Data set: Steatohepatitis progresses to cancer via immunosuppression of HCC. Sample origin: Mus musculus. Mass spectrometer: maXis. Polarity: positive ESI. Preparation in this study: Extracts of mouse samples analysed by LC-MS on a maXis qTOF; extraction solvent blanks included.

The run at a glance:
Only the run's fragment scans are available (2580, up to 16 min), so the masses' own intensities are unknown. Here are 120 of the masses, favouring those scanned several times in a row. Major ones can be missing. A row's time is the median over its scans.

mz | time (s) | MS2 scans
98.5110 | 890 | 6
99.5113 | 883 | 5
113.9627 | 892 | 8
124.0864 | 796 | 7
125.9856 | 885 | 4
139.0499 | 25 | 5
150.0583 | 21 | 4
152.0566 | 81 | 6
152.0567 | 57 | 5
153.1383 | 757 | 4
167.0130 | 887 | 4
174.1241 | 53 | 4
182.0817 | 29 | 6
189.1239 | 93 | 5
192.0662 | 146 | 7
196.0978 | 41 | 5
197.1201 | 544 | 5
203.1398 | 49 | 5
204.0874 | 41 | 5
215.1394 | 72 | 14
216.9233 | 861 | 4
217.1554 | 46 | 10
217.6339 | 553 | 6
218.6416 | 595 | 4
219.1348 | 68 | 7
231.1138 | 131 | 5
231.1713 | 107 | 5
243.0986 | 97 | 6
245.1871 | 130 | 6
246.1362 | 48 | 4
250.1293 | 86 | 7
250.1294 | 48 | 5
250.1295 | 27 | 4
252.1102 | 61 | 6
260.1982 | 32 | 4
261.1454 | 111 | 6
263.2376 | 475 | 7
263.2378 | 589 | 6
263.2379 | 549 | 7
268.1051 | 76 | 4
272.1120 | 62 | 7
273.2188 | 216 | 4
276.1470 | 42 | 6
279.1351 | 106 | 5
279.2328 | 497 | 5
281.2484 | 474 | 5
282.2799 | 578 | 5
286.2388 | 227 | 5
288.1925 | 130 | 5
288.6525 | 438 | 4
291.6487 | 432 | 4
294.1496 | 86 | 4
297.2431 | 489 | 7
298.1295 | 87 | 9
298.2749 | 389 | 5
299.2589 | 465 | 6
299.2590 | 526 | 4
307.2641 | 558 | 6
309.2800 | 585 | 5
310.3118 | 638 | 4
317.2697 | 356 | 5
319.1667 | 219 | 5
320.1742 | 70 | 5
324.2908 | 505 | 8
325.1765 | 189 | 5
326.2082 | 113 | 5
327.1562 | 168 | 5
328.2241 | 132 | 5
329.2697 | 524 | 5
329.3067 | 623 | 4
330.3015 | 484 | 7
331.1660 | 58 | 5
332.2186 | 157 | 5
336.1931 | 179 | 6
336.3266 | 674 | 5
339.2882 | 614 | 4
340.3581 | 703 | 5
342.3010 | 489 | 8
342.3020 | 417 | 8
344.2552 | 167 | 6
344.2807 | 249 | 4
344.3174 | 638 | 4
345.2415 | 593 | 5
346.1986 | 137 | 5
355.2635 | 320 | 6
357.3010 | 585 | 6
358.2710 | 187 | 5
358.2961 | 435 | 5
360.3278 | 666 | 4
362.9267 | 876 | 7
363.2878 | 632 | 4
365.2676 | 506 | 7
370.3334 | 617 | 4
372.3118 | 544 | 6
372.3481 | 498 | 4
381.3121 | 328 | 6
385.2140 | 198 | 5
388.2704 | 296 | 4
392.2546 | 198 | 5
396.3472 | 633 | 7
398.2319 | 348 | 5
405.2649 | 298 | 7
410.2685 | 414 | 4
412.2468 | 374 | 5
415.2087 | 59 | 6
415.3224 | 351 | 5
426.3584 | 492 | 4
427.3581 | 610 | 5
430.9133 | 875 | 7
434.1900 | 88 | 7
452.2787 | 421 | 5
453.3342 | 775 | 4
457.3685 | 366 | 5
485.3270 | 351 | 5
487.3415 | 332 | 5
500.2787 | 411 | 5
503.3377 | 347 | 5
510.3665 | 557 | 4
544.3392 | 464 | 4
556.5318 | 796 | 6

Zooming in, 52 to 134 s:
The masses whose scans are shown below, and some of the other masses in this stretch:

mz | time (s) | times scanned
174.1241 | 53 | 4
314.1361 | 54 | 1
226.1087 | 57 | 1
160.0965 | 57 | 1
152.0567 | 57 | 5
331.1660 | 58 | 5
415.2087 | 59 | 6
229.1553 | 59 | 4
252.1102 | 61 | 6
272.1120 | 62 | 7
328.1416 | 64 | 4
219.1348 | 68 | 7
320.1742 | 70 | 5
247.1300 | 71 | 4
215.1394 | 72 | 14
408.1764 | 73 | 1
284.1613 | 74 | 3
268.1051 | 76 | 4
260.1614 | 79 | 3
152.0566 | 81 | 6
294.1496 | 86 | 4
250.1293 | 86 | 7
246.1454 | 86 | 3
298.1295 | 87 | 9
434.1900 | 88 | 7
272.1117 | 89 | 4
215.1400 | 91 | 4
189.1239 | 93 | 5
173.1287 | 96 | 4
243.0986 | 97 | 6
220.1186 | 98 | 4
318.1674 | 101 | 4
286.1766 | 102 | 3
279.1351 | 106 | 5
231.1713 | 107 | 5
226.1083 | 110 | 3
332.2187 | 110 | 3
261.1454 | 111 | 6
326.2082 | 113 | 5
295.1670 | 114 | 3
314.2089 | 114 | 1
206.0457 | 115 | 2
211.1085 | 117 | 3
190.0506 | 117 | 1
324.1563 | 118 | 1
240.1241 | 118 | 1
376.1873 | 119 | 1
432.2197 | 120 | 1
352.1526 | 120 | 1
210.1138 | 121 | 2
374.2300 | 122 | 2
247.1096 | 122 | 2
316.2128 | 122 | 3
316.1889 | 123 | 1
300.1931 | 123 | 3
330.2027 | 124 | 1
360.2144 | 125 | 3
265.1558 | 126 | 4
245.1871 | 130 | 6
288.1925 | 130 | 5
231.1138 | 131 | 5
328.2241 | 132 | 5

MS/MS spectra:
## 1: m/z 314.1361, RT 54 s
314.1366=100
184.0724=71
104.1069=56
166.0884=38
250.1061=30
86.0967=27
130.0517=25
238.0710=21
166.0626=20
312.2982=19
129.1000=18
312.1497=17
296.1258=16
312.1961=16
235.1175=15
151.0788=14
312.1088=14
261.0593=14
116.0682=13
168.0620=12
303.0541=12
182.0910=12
Losses from the precursor: H2O to 296.1258. By mass alone: 104.1069 C5H14NO+, 86.0967 C5H12N+. Commonly read as 104.1069 (choline), though other structures fit. Formula: undetermined. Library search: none.

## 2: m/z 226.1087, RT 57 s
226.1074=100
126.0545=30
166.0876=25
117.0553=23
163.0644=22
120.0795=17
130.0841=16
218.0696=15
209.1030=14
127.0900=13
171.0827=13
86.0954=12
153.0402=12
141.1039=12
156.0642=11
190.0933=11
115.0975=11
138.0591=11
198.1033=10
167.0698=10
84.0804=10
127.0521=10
Best ion formula, uncertain: C11H16NO4+. This scan alone may not settle the call.

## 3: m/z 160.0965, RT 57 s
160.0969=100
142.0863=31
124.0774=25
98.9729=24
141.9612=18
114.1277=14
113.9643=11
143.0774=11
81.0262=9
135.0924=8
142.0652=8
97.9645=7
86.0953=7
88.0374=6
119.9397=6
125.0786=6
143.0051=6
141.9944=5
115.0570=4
The ion is C7H14NO3+.

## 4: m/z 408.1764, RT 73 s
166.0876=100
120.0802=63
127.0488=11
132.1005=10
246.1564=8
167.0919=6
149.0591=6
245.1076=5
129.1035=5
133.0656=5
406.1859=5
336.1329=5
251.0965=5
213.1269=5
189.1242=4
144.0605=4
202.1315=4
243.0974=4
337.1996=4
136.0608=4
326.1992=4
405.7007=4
C19H26N3O7+; most likely C19H25N3O7 as [M+H]+. No structure assigned.

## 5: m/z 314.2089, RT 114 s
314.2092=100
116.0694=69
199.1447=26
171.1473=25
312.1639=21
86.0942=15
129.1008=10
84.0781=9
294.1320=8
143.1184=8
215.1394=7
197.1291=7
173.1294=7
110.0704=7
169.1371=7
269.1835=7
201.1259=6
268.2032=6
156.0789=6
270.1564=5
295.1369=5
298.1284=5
Best ion formula, uncertain: C15H28N3O4+. This scan alone may not settle the call.

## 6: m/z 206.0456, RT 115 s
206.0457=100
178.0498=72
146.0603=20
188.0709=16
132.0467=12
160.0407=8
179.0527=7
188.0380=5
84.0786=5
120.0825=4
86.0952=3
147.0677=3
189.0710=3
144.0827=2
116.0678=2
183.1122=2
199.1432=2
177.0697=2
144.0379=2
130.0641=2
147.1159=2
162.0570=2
[M+H]+ of C10H7NO4, probably xanthurenic acid, O=C(O)c1cc(O)c2cccc(O)c2n1. (p = 0.72).
Possible structures for C10H7NO4 [M+H]+ (probability): xanthurenic acid, O=C(O)c1cc(O)c2cccc(O)c2n1, p=0.72; not listed, p=0.28
Fragment ions: 178.0498: C9H8NO3+; 206.0457: precursor

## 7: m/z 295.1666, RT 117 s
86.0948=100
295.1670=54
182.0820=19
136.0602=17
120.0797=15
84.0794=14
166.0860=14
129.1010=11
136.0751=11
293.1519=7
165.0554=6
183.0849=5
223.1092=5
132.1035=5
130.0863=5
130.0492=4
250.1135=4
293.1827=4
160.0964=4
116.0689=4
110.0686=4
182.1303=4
The ion is C15H23N2O4+. This scan alone may not settle the call.

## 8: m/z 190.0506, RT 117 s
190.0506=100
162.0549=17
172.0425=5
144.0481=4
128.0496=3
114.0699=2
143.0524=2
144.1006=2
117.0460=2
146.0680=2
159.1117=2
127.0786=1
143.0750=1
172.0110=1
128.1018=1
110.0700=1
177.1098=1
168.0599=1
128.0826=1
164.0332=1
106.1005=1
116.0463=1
C10H8NO3+; most likely C10H7NO3 as [M+H]+. No structure assigned.

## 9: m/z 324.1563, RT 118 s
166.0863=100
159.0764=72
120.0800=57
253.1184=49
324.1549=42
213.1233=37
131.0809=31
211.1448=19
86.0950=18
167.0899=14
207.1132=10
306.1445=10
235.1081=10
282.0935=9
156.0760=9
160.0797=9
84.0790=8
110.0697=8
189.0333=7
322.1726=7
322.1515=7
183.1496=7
[M+H]+ of C15H21N3O5; probably Ala-Ser-Phe, CC(N)C(=O)NC(CO)C(=O)NC(Cc1ccccc1)C(=O)O or a near isomer. (p = 0.73).
Fragment ions: 120.0800: C8H10N+; 131.0809: C5H11N2O2+; 156.0760: C6H10N3O2+; 159.0764: C6H11N2O3+; 166.0863: C9H12NO2+; 183.1496: C10H19N2O+; 207.1132: C11H15N2O2+; 211.1448: C11H19N2O2+; 213.1233: C10H17N2O3+; 235.1081: C12H15N2O3+; 253.1184: C12H17N2O4+; 306.1445: C15H20N3O4+; 324.1549: precursor

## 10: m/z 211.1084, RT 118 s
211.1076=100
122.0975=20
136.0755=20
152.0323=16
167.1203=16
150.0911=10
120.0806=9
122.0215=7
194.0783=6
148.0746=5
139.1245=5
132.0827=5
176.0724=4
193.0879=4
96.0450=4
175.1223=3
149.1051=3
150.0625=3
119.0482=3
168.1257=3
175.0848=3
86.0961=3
The ion is C10H15N2O3+. This scan alone may not settle the call.

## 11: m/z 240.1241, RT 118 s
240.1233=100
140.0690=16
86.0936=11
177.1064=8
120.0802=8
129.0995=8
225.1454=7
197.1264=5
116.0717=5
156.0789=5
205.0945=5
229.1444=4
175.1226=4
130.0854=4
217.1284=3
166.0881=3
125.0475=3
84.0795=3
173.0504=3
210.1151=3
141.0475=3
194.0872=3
Best ion formula, uncertain: C12H18NO4+. This scan alone may not settle the call.

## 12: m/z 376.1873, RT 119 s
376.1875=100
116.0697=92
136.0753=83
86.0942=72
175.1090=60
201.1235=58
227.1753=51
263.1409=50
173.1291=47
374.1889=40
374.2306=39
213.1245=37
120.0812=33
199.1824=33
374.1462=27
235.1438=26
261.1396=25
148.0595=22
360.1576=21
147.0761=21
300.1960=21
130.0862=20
C19H26N3O5+; most likely C19H25N3O5 as [M+H]+. No structure assigned. This scan alone may not settle the call. (p = 0.85).
Possible structures for C19H25N3O5 [M+H]+ (probability): Pro-Tyr-Pro, O=C(NC(Cc1ccc(O)cc1)C(=O)N1CCCC1C(=O)O)C1CCCN1, p=0.14; not listed, p=0.86
Fragment ions: 116.0697: C5H10NO2+; 120.0812: C8H10N+; 130.0862: C6H12NO2+; 136.0753: C8H10NO+; 147.0761: C5H11N2O3+; 148.0595: C5H10NO4+; 173.1291: C8H17N2O2+; 175.1090: C7H15N2O3+; 201.1235: C9H17N2O3+; 213.1245: C10H17N2O3+; 235.1438: C13H19N2O2+; 261.1396: C18H17N2+; 360.1576: C18H22N3O5+; 376.1875: precursor

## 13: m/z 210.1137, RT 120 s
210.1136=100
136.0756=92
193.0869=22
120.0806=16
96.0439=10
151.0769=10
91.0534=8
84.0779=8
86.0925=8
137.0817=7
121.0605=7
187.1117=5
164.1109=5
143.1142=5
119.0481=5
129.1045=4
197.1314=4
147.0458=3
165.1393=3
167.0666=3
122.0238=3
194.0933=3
[M+H]+ of C11H15NO3, probably Tyrosine ethyl ester, CCOC(=O)C(N)Cc1ccc(O)cc1. (p = 0.73). Class: Carboxylic acids and derivatives. This scan alone may not settle the call.
Possible structures for C11H15NO3 [M+H]+ (probability): Tyrosine ethyl ester, CCOC(=O)C(N)Cc1ccc(O)cc1, p=0.73; not listed, p=0.27
Fragment ions: 91.0534: C7H7+ benzyl/tropylium; 96.0439: C5H6NO+; 119.0481: C8H7O+; 120.0806: C8H10N+ phenylalanine immonium; 136.0756: C8H10NO+ tyrosine immonium; 193.0869: C11H13O3+; 210.1136: precursor

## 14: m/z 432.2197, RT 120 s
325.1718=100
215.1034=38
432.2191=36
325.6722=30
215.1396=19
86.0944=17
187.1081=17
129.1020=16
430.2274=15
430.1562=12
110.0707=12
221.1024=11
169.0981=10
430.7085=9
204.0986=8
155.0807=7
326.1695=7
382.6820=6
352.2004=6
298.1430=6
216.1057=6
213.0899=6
By mass alone: 110.0707 C5H8N3+. Formula: undetermined. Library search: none.

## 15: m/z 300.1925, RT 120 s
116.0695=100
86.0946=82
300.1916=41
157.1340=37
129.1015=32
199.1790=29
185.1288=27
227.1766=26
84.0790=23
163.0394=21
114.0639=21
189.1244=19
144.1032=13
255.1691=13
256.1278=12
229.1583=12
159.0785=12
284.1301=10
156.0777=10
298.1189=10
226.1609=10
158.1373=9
Best ion formula, uncertain: C14H26N3O4+. (p = 0.57).
Possible structures for C14H25N3O4 [M+H]+ (probability): Leu-Ala-Pro, CC(C)CC(N)C(=O)NC(C)C(=O)N1CCCC1C(=O)O, p=0.15; Ala-Ile-Pro, CCC(C)C(NC(=O)C(C)N)C(=O)N1CCCC1C(=O)O, p=0.10; Ile-Ala-Pro, CCC(C)C(N)C(=O)NC(C)C(=O)N1CCCC1C(=O)O, p=0.10; Ala-Leu-Pro, CC(C)CC(NC(=O)C(C)N)C(=O)N1CCCC1C(=O)O, p=0.09; COC(=O)C1CCCCN1C(=O)C(CC(C)C)NC(N)=O, p=0.03; not listed, p=0.53
Fragment ions: 116.0695: C5H10NO2+; 129.1015: C6H13N2O+; 156.0777: C6H10N3O2+; 157.1340: C8H17N2O+; 159.0785: C9H9N3+•; 163.0394: C9H7O3+; 185.1288: C9H17N2O2+; 189.1244: C8H17N2O3+; 227.1766: C12H23N2O2+; 229.1583: C14H19N3+•; 255.1691: C13H23N2O3+; 256.1278: C11H18N3O4+; 300.1916: precursor

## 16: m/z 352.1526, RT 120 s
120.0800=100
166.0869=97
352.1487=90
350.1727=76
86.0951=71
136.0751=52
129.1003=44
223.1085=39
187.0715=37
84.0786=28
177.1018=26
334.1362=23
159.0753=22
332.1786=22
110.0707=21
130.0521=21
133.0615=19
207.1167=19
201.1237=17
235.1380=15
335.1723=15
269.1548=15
Best ion formula, uncertain: C16H22N3O6+. (p = 0.58).
Possible structures for C16H21N3O6 [M+H]+ (probability): Glu-Gly-Phe, NC(CCC(=O)O)C(=O)NCC(=O)NC(Cc1ccccc1)C(=O)O, p=0.21; Asp-Ala-Phe, CC(NC(=O)C(N)CC(=O)O)C(=O)NC(Cc1ccccc1)C(=O)O, p=0.04; Ala-Asp-Phe, CC(N)C(=O)NC(CC(=O)O)C(=O)NC(Cc1ccccc1)C(=O)O, p=0.03; not listed, p=0.72
Fragment ions: 110.0707: C5H8N3+; 120.0800: C8H10N+; 130.0521: C8H6N2+•; 133.0615: C4H9N2O3+; 136.0751: C8H10NO+; 159.0753: C6H11N2O3+; 166.0869: C9H12NO2+; 177.1018: C10H13N2O+; 187.0715: C7H11N2O4+; 201.1237: C9H17N2O3+; 223.1085: C11H15N2O3+; 352.1487: precursor

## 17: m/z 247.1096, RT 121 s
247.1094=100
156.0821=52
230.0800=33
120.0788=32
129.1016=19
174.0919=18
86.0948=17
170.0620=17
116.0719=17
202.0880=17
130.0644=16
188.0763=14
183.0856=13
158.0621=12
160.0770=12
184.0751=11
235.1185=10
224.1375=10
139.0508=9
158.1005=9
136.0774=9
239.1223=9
The ion is C13H15N2O3+. This scan alone may not settle the call.

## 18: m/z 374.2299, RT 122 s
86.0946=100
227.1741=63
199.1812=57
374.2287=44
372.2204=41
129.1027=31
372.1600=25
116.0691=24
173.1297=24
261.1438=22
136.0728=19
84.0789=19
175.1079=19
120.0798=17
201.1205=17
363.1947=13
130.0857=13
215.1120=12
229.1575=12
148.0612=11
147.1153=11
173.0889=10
C17H32N3O6+; most likely C17H31N3O6 as [M+H]+. No structure assigned. (p = 0.95).
Possible structures for C17H31N3O6 [M+H]+ (probability): Leu-Leu-Glu, CC(C)CC(N)C(=O)NC(CC(C)C)C(=O)NC(CCC(=O)O)C(=O)O, p=0.09; Ile-Ile-Glu, CCC(C)C(N)C(=O)NC(C(=O)NC(CCC(=O)O)C(=O)O)C(C)CC, p=0.05; Leu-Ile-Glu, CCC(C)C(NC(=O)C(N)CC(C)C)C(=O)NC(CCC(=O)O)C(=O)O, p=0.04; Ile-Leu-Glu, CCC(C)C(N)C(=O)NC(CC(C)C)C(=O)NC(CCC(=O)O)C(=O)O, p=0.04; not listed, p=0.78
Fragment ions: 120.0798: C8H10N+; 129.1027: C6H13N2O+; 130.0857: C6H12NO2+; 148.0612: C5H10NO4+; 173.1297: C8H17N2O2+; 175.1079: C7H15N2O3+; 199.1812: C11H23N2O+; 227.1741: C12H23N2O2+; 261.1438: C11H21N2O5+; 374.2287: precursor

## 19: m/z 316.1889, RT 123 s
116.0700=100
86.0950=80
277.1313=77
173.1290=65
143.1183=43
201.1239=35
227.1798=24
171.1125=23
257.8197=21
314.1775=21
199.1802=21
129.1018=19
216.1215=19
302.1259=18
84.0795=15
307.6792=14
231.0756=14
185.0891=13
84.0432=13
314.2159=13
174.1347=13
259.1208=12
Best ion formula, uncertain: C14H26N3O5+. This scan alone may not settle the call.

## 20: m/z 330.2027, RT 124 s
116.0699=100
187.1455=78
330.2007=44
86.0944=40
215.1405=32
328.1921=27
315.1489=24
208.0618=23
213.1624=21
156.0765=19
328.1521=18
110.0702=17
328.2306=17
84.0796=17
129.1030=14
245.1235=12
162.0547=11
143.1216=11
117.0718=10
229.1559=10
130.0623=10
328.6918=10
C15H28N3O5+; most likely C15H27N3O5 as [M+H]+. No structure assigned. (p = 0.83). Class: Carboxylic acids and derivatives.
Possible structures for C15H27N3O5 [M+H]+ (probability): Thr-Ile-Pro, CCC(C)C(NC(=O)C(N)C(C)O)C(=O)N1CCCC1C(=O)O, p=0.14; Thr-Leu-Pro, CC(C)CC(NC(=O)C(N)C(C)O)C(=O)N1CCCC1C(=O)O, p=0.13; Ile-Thr-Pro, CCC(C)C(N)C(=O)NC(C(=O)N1CCCC1C(=O)O)C(C)O, p=0.10; Leu-Thr-Pro, CC(C)CC(N)C(=O)NC(C(=O)N1CCCC1C(=O)O)C(C)O, p=0.08; not listed, p=0.55
Fragment ions: 110.0702: C5H8N3+; 116.0699: C5H10NO2+; 129.1030: C6H13N2O+; 156.0765: C6H10N3O2+; 162.0547: C9H8NO2+; 187.1455: C9H19N2O2+; 215.1405: C10H19N2O3+; 229.1559: C11H21N2O3+; 330.2007: precursor

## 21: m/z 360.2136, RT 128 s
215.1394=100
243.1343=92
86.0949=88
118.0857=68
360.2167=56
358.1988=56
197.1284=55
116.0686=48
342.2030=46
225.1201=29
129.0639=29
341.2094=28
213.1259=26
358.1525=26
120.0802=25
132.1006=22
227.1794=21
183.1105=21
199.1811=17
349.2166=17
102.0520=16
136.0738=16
Losses from the precursor: H2O to 342.2030. By mass alone: 120.0802 C8H10N+, 118.0857 C5H12NO2+. Commonly read as 120.0802 (phenylalanine immonium), though other structures fit. Formula: undetermined. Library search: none.

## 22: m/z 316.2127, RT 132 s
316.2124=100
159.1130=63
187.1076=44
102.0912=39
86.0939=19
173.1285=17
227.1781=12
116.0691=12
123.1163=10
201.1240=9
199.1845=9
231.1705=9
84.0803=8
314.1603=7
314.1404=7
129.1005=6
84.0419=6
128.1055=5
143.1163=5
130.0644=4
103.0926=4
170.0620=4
Best ion formula, uncertain: C16H30NO5+. This scan alone may not settle the call.

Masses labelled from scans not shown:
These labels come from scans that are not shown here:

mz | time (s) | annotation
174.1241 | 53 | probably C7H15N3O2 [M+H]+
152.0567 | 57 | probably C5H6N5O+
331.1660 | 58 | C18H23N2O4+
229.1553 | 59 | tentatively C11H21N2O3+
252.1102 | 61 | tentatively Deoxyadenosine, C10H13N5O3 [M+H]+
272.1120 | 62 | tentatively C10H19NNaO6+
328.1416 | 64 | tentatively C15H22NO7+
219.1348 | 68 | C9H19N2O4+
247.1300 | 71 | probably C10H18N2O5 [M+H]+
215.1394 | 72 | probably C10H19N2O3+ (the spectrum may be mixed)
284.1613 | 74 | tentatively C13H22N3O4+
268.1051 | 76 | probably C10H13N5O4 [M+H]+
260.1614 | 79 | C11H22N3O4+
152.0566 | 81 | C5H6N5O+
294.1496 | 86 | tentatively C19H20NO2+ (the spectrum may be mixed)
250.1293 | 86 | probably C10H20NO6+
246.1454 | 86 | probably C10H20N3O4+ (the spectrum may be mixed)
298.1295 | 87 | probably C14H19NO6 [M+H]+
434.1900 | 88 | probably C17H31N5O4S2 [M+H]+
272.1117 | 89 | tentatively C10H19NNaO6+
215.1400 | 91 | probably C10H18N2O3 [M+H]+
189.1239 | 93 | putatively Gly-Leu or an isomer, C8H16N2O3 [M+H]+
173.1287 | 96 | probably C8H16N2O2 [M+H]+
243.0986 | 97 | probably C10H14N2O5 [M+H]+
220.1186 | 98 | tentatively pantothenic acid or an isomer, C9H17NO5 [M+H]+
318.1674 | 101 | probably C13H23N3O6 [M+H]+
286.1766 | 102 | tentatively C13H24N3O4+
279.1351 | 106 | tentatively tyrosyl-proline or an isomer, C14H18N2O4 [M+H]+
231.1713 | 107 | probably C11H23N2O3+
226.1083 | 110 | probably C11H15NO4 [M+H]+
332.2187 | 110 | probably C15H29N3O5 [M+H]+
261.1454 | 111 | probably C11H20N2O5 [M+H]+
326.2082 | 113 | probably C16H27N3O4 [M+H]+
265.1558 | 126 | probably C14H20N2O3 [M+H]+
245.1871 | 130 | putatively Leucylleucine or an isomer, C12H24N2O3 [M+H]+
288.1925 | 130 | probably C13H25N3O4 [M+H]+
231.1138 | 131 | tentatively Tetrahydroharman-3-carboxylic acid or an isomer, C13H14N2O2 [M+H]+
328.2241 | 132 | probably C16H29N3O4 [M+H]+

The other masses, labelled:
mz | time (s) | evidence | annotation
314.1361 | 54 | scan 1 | unknown
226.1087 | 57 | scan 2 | tentatively C11H16NO4+
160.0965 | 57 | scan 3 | probably C7H14NO3+
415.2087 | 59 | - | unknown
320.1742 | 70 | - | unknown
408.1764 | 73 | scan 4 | probably C19H25N3O7 [M+H]+
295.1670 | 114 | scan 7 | probably C15H23N2O4+
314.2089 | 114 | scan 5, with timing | probably [M+H-H2O]+ of the molecule that gives 332.2187 (C15H29N3O5)
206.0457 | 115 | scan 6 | likely xanthurenic acid, C10H7NO4 [M+H]+
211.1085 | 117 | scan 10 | probably C10H15N2O3+
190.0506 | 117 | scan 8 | probably C10H7NO3 [M+H]+
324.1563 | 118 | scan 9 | likely Ala-Ser-Phe or an isomer, C15H21N3O5 [M+H]+
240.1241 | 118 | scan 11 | tentatively C12H18NO4+
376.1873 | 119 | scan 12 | probably C19H25N3O5 [M+H]+
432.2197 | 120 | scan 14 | unknown
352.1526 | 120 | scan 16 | tentatively C16H22N3O6+
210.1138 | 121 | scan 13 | likely Tyrosine ethyl ester, C11H15NO3 [M+H]+
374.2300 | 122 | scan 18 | probably C17H31N3O6 [M+H]+
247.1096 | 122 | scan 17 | probably C13H15N2O3+
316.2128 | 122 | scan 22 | tentatively C16H30NO5+
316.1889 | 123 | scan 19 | tentatively C14H26N3O5+
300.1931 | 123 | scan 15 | tentatively C14H26N3O4+
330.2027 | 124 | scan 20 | probably C15H27N3O5 [M+H]+
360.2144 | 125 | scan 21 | unknown

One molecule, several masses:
- At 110 s, 2 masses probably come from one molecule, C15H29N3O5: 332.2187 [M+H]+ and 314.2089 [M+H-H2O]+.